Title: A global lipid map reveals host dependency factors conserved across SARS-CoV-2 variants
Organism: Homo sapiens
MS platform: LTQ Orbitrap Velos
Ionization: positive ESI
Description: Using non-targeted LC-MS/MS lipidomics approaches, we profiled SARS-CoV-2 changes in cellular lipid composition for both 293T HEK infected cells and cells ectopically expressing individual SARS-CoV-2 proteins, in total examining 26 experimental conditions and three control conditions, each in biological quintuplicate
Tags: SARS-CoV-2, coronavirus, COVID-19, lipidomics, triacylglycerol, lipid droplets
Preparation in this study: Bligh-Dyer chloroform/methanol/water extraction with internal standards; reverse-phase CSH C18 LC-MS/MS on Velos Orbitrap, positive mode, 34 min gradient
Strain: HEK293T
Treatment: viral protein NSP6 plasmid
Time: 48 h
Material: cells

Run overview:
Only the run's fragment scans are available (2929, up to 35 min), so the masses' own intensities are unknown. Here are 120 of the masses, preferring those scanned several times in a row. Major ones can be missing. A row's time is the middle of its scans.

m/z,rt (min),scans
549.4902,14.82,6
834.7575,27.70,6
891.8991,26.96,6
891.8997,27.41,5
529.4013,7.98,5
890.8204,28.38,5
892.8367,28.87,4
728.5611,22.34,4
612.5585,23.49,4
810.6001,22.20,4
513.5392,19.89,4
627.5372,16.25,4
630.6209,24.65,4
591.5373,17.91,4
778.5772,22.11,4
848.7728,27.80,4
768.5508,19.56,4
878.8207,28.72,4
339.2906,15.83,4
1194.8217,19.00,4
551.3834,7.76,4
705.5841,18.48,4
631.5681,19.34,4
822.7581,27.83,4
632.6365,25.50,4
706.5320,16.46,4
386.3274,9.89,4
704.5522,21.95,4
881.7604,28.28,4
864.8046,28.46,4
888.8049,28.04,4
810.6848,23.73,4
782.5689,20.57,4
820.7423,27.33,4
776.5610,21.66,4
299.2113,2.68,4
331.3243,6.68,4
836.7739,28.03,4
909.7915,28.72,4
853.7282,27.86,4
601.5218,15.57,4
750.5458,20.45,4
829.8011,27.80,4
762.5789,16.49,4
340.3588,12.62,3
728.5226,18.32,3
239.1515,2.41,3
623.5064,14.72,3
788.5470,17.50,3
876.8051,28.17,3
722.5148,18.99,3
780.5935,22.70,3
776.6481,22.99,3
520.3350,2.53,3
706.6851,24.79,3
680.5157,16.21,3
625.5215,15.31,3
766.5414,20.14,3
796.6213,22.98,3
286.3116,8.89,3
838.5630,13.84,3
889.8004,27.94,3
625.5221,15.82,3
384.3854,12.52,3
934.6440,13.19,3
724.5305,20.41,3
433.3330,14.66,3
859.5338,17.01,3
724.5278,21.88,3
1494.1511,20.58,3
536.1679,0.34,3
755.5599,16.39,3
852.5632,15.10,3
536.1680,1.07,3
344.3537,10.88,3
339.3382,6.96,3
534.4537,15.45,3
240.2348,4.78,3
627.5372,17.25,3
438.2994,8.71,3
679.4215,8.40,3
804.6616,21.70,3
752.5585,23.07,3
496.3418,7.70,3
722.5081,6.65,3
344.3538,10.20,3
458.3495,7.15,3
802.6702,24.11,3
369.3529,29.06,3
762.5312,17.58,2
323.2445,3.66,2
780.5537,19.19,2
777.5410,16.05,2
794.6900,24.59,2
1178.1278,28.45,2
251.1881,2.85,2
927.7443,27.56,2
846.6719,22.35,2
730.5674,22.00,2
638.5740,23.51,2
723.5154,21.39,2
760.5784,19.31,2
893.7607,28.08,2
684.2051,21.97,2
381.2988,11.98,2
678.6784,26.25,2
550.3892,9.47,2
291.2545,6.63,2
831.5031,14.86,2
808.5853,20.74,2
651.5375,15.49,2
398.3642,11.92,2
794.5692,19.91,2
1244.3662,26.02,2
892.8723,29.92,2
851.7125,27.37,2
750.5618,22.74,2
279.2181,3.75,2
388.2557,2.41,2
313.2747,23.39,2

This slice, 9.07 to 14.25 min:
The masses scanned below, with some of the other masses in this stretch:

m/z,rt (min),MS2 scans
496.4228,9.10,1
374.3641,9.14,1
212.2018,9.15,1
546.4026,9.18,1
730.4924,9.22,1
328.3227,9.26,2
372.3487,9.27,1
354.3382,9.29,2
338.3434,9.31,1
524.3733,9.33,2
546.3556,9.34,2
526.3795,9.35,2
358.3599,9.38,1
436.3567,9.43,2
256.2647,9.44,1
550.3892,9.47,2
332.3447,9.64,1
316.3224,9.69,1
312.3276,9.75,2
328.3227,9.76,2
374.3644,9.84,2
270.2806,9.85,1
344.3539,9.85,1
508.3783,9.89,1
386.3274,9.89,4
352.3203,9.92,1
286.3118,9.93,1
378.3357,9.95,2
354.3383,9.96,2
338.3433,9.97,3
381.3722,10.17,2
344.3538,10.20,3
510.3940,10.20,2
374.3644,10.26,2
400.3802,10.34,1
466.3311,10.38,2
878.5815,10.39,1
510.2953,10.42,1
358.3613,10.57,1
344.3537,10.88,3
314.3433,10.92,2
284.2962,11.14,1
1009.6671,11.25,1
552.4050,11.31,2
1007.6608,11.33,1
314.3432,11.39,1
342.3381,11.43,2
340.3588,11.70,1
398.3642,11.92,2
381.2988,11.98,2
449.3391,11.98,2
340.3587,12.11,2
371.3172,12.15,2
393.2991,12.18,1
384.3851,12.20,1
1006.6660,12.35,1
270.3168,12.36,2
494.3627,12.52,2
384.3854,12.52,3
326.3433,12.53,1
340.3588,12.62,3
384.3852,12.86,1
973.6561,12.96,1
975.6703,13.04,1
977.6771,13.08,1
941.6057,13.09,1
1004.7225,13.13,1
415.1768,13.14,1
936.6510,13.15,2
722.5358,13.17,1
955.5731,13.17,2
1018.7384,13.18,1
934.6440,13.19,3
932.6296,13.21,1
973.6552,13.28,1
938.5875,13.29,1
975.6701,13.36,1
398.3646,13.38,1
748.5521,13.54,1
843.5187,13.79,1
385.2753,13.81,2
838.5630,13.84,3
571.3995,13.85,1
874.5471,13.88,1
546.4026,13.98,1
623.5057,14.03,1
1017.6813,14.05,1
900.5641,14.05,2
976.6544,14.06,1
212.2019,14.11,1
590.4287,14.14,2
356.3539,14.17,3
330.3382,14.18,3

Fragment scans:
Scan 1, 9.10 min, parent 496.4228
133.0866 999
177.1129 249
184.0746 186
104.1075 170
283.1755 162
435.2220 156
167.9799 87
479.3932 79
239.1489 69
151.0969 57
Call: Tentatively 3,6,9,12,15,18-Hexaoxadotriacontan-1-ol, CCCCCCCCCCCCCCOCCOCCOCCOCCOCCOCCO or a related isomer (C26H54O7, [M+NH4]+). Class: Organooxygen compounds.
Chance of each structure for C26H54O7 [M+NH4]+: 3,6,9,12,15,18-Hexaoxadotriacontan-1-ol, CCCCCCCCCCCCCCOCCOCCOCCOCCOCCOCCO: 0.41; CCCCCCCCCCCCC(C)OCCOCCOCCOCCOCCOCCO (in silico): 0.07; something else: 0.52
Peaks: 151.0969 = C6H15O4+; 283.1755 = C12H27O7+

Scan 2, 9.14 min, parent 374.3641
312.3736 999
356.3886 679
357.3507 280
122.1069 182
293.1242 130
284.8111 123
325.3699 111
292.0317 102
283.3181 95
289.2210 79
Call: Best ion formula, uncertain: C22H48NO3+. Another ion of the same compound would help confirm this. Much of the strong signal is not assigned to this ion.

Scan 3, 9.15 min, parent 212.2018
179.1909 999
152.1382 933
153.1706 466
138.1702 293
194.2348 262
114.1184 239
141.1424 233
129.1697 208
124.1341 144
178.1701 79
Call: Best ion formula, uncertain: C13H26NO+. A better scan would help confirm this. Much of the strong signal is not assigned to this ion.

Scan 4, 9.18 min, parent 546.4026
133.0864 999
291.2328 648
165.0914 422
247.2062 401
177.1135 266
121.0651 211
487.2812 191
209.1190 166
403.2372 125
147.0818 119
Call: Tentatively CCCCCCCCCc1ccc(OCCOCCOCCOCCOCCOCCOCCO)cc1 or a related isomer (C29H52O8, [M+NH4]+).
Chance of each structure for C29H52O8 [M+NH4]+: CCCCCCCCCc1ccc(OCCOCCOCCOCCOCCOCCOCCO)cc1: 0.21; CCCCCCC(C)(C)c1ccc(OCCOCCOCCOCCOCCOCCOCCO)cc1: 0.17; something else: 0.62
Peaks: 121.0651 = C8H9O+; 147.0818 = C10H11O+; 165.0914 = C10H13O2+; 209.1190 = C12H17O3+; 247.2062 = C17H27O+; 291.2328 = C19H31O2+

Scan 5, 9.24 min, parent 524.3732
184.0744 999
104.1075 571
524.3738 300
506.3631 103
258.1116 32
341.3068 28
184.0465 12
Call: Lipid: LPC 18:0 (C26H54NO7P, [M+H]+).
Peaks: 104.1075 = C5H14NO+; 184.0744 = C5H15NO4P+; 506.3631 = C26H53NO6P+ (loss of H2O); 524.3738 = C26H55NO7P+ precursor

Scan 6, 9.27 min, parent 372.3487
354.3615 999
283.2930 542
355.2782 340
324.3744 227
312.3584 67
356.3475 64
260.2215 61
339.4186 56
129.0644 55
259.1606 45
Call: Best ion formula, uncertain: C22H46NO3+. Much of the strong signal is not assigned to this ion.

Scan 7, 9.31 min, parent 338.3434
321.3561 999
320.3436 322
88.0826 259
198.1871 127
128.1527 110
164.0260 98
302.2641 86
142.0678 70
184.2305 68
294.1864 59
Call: Best ion formula, uncertain: C22H44NO+. A better scan would help confirm this. Much of the strong signal is not assigned to this ion.

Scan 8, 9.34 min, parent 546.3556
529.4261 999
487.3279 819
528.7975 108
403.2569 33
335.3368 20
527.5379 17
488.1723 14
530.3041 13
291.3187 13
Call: Appears at about the same time as scan 5, and together they fit one molecule, C26H54NO7P, as [M+H]+ there and [M+Na]+ here. The ion is then C26H54NNaO7P+.

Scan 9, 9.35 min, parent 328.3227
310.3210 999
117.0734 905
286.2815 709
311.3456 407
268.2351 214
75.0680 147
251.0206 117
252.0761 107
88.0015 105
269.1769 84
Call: Best ion formula, uncertain: C20H42NO2+. Much of the strong signal is not assigned to this ion.

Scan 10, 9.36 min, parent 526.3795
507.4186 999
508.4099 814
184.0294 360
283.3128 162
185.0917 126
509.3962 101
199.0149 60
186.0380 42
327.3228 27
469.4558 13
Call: Best ion formula, uncertain: C26H55NO7P+. The selected precursor is its M+2 isotope peak.

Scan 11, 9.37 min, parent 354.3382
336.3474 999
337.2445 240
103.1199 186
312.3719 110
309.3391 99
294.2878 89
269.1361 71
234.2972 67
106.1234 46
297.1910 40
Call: Best ion formula, uncertain: C22H44NO2+. Much of the strong signal is not assigned to this ion.

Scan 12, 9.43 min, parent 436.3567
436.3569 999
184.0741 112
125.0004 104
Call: Likely formula C23H50NO4P ([M+H]+, ion C23H51NO4P+).
Chance of each structure: 2-[hydroxy(octadecoxy)phosphoryl]oxyethyl-trimethylazanium, CCCCCCCCCCCCCCCCCCOP(=O)([O-])OCC[N+](C)(C)C as [M+H]+: 0.48; CCCCCCCCCCCCCCCCC(C)OP(=O)(O)OCC[N+](C)(C)C as [M+H]+: 0.05; something else: 0.47
Peaks: 125.0004 = C2H6O4P+; 184.0741 = C5H15NO4P+; 436.3569 = C23H51NO4P+ precursor

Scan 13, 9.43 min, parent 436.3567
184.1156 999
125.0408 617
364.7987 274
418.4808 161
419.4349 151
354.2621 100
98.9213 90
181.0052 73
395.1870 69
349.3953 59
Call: The ion is C23H51NO4P+. A better scan would help confirm this. Much of the strong signal is not assigned to this ion.

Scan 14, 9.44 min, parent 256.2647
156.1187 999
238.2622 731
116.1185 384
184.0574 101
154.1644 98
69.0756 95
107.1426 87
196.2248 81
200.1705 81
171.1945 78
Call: Best ion formula, uncertain: C16H34NO+. A better scan would help confirm this. Much of the strong signal is not assigned to this ion.

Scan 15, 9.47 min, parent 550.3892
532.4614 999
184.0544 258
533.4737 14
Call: Best ion formula, uncertain: C28H57NO7P+. A better scan would help confirm this. Much of the strong signal is not assigned to this ion.

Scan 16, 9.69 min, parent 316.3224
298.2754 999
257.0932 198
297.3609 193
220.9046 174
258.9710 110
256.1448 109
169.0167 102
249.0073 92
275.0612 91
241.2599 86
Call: Best ion formula, uncertain: C19H42NO2+. A better scan would help confirm this. Much of the strong signal is not assigned to this ion.

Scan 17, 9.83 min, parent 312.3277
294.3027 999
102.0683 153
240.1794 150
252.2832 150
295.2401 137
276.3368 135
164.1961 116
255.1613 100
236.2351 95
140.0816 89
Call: Best ion formula, uncertain: C20H42NO+. A better scan would help confirm this. Much of the strong signal is not assigned to this ion.

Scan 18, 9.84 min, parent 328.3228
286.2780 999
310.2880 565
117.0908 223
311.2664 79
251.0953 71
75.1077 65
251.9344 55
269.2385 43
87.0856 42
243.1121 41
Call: Best ion formula, uncertain: C20H42NO2+. A better scan would help confirm this. Much of the strong signal is not assigned to this ion.

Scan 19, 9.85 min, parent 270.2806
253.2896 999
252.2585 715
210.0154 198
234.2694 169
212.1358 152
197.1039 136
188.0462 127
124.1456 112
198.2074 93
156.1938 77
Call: Best ion formula, uncertain: C17H36NO+. A better scan would help confirm this. Much of the strong signal is not assigned to this ion.

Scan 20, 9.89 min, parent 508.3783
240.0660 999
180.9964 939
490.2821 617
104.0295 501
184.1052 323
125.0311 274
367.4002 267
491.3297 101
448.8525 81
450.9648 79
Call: Best ion formula, uncertain: C26H55NO6P+. Much of the strong signal is not assigned to this ion.

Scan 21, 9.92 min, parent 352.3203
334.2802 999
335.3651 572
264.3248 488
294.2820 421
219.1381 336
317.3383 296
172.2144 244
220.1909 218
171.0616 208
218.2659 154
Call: The ion is C20H43NNaO2+. Another ion of the same compound would help confirm this. Much of the strong signal is not assigned to this ion.

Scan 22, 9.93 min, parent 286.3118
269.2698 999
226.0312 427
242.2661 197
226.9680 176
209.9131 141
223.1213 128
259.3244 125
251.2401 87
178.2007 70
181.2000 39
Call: Best ion formula, uncertain: C18H40NO+. A better scan would help confirm this. Much of the strong signal is not assigned to this ion.

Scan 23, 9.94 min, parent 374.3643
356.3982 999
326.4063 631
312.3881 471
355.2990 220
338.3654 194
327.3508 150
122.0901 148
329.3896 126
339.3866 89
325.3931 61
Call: Best ion formula, uncertain: C22H48NO3+. Another ion of the same compound would help confirm this. Much of the strong signal is not assigned to this ion.

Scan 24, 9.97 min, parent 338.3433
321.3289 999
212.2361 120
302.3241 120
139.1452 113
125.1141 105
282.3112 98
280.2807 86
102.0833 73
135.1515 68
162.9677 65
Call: Best ion formula, uncertain: C22H44NO+. A better scan would help confirm this. Much of the strong signal is not assigned to this ion.

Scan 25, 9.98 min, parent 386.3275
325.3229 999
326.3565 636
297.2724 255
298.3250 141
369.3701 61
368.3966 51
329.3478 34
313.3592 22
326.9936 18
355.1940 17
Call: Best ion formula, uncertain: C22H44NO4+. A better scan would help confirm this. Much of the strong signal is not assigned to this ion.

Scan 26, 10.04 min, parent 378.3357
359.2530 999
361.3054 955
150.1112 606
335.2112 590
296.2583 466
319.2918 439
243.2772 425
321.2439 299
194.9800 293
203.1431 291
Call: The ion is C22H45NNaO2+. Another ion of the same compound would help confirm this. Much of the strong signal is not assigned to this ion.

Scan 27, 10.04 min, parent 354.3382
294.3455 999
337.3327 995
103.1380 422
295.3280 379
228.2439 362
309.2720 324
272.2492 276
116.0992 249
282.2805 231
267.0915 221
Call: Best ion formula, uncertain: C22H44NO2+. Much of the strong signal is not assigned to this ion.

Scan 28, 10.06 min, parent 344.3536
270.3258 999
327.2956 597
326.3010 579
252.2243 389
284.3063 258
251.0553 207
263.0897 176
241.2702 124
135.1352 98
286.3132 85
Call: Best ion formula, uncertain: C21H46NO2+. Much of the strong signal is not assigned to this ion.

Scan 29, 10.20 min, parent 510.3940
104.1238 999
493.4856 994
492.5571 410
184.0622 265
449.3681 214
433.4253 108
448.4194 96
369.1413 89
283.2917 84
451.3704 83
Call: Best ion formula, uncertain: C26H57NO6P+. Much of the strong signal is not assigned to this ion.

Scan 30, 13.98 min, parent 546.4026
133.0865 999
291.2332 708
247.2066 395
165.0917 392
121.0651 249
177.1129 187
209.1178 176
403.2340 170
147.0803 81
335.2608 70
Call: Tentatively CCCCCCCCCc1ccc(OCCOCCOCCOCCOCCOCCOCCO)cc1 or a related isomer (C29H52O8, [M+NH4]+).
Chance of each structure for C29H52O8 [M+NH4]+: CCCCCCCCCc1ccc(OCCOCCOCCOCCOCCOCCOCCO)cc1: 0.21; CCCCCCC(C)(C)c1ccc(OCCOCCOCCOCCOCCOCCOCCO)cc1: 0.17; something else: 0.62
Peaks: 121.0651 = C8H9O+; 147.0803 = C10H11O+; 165.0917 = C10H13O2+; 209.1178 = C12H17O3+; 247.2066 = C17H27O+; 291.2332 = C19H31O2+; 403.2340 = C20H35O8+ (loss of C9H21N)

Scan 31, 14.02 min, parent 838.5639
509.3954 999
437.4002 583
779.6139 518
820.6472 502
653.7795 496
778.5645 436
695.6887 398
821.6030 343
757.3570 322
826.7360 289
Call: Best ion formula, uncertain: C46H81NO10P+. A better scan would help confirm this.

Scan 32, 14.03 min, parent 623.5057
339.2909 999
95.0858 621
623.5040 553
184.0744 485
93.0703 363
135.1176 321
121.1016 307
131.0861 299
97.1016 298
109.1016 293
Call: Tentative formulas, best first: C41H67O4+ 0.81. Under C41H67O4+: fragment formulas: 339.2909 C21H39O3+, 135.1176 C10H15+, 131.0861 C10H11+, 121.1016 C9H13+, 109.1016 C8H13+, 97.1016 C7H13+, 95.0858 C7H11+, 93.0703 C7H9+. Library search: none. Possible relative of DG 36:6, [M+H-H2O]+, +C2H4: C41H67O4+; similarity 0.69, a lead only.

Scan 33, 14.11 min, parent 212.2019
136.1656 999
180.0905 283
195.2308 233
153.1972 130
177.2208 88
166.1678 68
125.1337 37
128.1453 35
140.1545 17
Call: Best ion formula, uncertain: C13H26NO+. A better scan would help confirm this. Much of the strong signal is not assigned to this ion.

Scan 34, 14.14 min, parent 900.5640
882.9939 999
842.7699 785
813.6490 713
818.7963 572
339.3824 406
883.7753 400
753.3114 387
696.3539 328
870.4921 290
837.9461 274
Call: Best ion formula, uncertain: C47H83NO13P+. Another ion of the same compound would help confirm this. Much of the strong signal is not assigned to this ion.

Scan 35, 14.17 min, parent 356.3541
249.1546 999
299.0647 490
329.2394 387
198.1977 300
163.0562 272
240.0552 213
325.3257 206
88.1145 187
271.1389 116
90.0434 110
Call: Best ion formula, uncertain: C22H46NO2+. Much of the strong signal is not assigned to this ion.

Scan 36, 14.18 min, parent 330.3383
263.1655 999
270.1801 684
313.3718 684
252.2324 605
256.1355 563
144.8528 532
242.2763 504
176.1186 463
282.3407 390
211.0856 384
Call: Best ion formula, uncertain: C20H44NO2+. A better scan would help confirm this. Much of the strong signal is not assigned to this ion.

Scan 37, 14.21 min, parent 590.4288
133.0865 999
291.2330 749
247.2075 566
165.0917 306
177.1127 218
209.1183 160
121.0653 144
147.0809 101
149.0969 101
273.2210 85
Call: Tentatively CCCCCCCCCc1ccc(OCCOCCOCCOCCOCCOCCOCCOCCO)cc1 or a related isomer (C31H56O9, [M+NH4]+).
Chance of each structure for C31H56O9 [M+NH4]+: CCCCCCCCCc1ccc(OCCOCCOCCOCCOCCOCCOCCOCCO)cc1: 0.33; CCC(C)CCC(CC)c1ccc(OCCOCCOCCOCCOCCOCCOCCOCCO)cc1: 0.04; CCCCCCC(C)(C)c1ccc(OCCOCCOCCOCCOCCOCCOCCOCCO)cc1: 0.04; CCCCC(CCCC)c1ccc(OCCOCCOCCOCCOCCOCCOCCOCCO)cc1: 0.03; something else: 0.56
Peaks: 121.0653 = C8H9O+; 147.0809 = C10H11O+; 149.0969 = C10H13O+; 165.0917 = C10H13O2+; 209.1183 = C12H17O3+; 247.2075 = C17H27O+; 291.2330 = C19H31O2+

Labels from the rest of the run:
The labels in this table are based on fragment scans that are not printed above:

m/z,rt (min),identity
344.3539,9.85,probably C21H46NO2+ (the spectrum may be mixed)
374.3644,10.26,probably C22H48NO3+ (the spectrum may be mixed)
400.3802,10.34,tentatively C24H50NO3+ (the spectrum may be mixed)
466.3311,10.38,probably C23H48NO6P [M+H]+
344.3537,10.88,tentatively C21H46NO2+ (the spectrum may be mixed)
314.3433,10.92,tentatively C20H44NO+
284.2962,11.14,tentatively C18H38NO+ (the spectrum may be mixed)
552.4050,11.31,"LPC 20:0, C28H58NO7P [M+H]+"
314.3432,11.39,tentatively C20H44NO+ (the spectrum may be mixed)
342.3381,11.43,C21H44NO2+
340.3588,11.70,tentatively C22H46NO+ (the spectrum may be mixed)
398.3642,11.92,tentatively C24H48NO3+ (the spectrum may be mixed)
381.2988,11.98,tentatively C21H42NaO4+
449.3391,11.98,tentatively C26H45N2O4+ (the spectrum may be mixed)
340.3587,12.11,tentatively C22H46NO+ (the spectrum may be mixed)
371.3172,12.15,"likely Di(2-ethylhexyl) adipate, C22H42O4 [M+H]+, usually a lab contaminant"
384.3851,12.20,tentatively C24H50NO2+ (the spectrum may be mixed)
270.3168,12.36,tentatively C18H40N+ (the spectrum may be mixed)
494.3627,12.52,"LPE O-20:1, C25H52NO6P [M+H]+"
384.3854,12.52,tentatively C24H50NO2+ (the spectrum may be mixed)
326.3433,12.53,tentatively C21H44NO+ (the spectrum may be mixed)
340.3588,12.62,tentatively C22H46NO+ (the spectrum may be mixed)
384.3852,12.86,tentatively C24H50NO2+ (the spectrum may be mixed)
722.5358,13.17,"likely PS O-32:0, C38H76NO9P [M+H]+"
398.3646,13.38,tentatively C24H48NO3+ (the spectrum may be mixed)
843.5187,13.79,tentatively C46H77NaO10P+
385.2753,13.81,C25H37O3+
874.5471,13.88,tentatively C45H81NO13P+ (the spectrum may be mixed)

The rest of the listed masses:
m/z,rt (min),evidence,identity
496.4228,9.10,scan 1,"tentatively 3,6,9,12,15,18-Hexaoxadotriacontan-1-ol or an isomer, C26H54O7 [M+NH4]+, usually a lab contaminant"
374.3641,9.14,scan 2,tentatively C22H48NO3+ (the spectrum may be mixed)
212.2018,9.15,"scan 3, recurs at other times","tentatively C13H26NO+ (the spectrum may be mixed) (perhaps background, or a peak's tail)"
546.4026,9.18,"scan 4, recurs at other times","tentatively CCCCCCCCCc1ccc(OCCOCCOCCOCCOCCOCCOCCO)cc1 or an isomer, C29H52O8 [M+NH4]+, usually a lab contaminant (perhaps background, or a peak's tail)"
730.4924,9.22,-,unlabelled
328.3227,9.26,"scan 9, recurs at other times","tentatively C20H42NO2+ (the spectrum may be mixed) (perhaps background, or a peak's tail)"
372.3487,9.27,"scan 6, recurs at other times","tentatively C22H46NO3+ (the spectrum may be mixed) (perhaps background, or a peak's tail)"
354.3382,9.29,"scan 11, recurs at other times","tentatively C22H44NO2+ (the spectrum may be mixed) (perhaps background, or a peak's tail)"
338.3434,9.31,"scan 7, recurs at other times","tentatively C22H44NO+ (the spectrum may be mixed) (perhaps background, or a peak's tail)"
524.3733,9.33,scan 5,"LPC 18:0, C26H54NO7P [M+H]+"
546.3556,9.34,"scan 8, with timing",probably [M+Na]+ of the molecule that gives 524.3733 (LPC 18:0)
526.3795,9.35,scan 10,perhaps an isotope peak of C26H55NO7P+
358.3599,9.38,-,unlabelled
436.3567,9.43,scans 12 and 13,probably C23H50NO4P [M+H]+
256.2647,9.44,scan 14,tentatively C16H34NO+ (the spectrum may be mixed)
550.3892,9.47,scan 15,tentatively C28H57NO7P+ (the spectrum may be mixed)
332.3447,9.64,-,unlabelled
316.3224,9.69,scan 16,tentatively C19H42NO2+ (the spectrum may be mixed)
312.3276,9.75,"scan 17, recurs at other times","tentatively C20H42NO+ (the spectrum may be mixed) (perhaps background, or a peak's tail)"
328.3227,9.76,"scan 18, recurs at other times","tentatively C20H42NO2+ (the spectrum may be mixed) (perhaps background, or a peak's tail)"
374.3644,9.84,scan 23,tentatively C22H48NO3+ (the spectrum may be mixed)
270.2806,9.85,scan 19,tentatively C17H36NO+ (the spectrum may be mixed)
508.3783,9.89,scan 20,tentatively C26H55NO6P+ (the spectrum may be mixed)
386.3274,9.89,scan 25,tentatively C22H44NO4+ (the spectrum may be mixed)
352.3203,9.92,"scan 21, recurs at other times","probably C20H43NNaO2+ (the spectrum may be mixed) (perhaps background, or a peak's tail)"
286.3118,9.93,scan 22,tentatively C18H40NO+ (the spectrum may be mixed)
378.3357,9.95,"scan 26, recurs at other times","probably C22H45NNaO2+ (the spectrum may be mixed) (perhaps background, or a peak's tail)"
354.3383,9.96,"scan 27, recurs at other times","tentatively C22H44NO2+ (the spectrum may be mixed) (perhaps background, or a peak's tail)"
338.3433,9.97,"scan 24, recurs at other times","tentatively C22H44NO+ (the spectrum may be mixed) (perhaps background, or a peak's tail)"
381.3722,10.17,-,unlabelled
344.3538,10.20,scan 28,tentatively C21H46NO2+ (the spectrum may be mixed)
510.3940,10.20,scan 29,tentatively C26H57NO6P+ (the spectrum may be mixed)
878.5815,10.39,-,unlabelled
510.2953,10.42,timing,probably [M+2Na-H]+ of the molecule that gives 466.3311 (C23H48NO6P)
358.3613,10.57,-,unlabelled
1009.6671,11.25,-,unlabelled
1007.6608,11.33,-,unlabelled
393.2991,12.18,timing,"probably [M+Na]+ of the molecule that gives 371.3172 (likely Di(2-ethylhexyl) adipate), usually a lab contaminant"
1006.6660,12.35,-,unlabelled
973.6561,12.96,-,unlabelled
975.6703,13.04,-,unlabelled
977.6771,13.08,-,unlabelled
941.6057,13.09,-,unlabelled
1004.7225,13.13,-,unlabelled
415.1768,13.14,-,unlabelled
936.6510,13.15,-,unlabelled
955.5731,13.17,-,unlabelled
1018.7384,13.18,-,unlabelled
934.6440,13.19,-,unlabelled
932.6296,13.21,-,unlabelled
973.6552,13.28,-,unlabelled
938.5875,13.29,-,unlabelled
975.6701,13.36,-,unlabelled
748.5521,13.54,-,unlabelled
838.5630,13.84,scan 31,tentatively C46H81NO10P+
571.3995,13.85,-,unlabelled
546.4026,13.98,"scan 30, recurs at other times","tentatively CCCCCCCCCc1ccc(OCCOCCOCCOCCOCCOCCOCCO)cc1 or an isomer, C29H52O8 [M+NH4]+, usually a lab contaminant (perhaps background, or a peak's tail)"
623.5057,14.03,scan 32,unlabelled
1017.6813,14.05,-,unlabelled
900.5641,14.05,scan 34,tentatively C47H83NO13P+ (the spectrum may be mixed)
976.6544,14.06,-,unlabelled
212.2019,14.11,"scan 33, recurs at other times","tentatively C13H26NO+ (the spectrum may be mixed) (perhaps background, or a peak's tail)"
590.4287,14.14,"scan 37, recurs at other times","tentatively CCCCCCCCCc1ccc(OCCOCCOCCOCCOCCOCCOCCOCCO)cc1 or an isomer, C31H56O9 [M+NH4]+, usually a lab contaminant (perhaps background, or a peak's tail)"
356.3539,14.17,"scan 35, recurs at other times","tentatively C22H46NO2+ (the spectrum may be mixed) (perhaps background, or a peak's tail)"
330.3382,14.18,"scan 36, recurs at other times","tentatively C20H44NO2+ (the spectrum may be mixed) (perhaps background, or a peak's tail)"

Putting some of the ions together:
- At 9.33 min, 2 masses probably come from one molecule, LPC 18:0 (C26H54NO7P): 524.3733 [M+H]+ and 546.3556 [M+Na]+.
- At 10.38 min, 2 masses probably come from one molecule, C23H48NO6P: 466.3311 [M+H]+ and 510.2953 [M+2Na-H]+.
- At 12.15 min, 2 masses probably come from one molecule, likely Di(2-ethylhexyl) adipate (C22H42O4), usually a lab contaminant: 371.3172 [M+H]+ and 393.2991 [M+Na]+.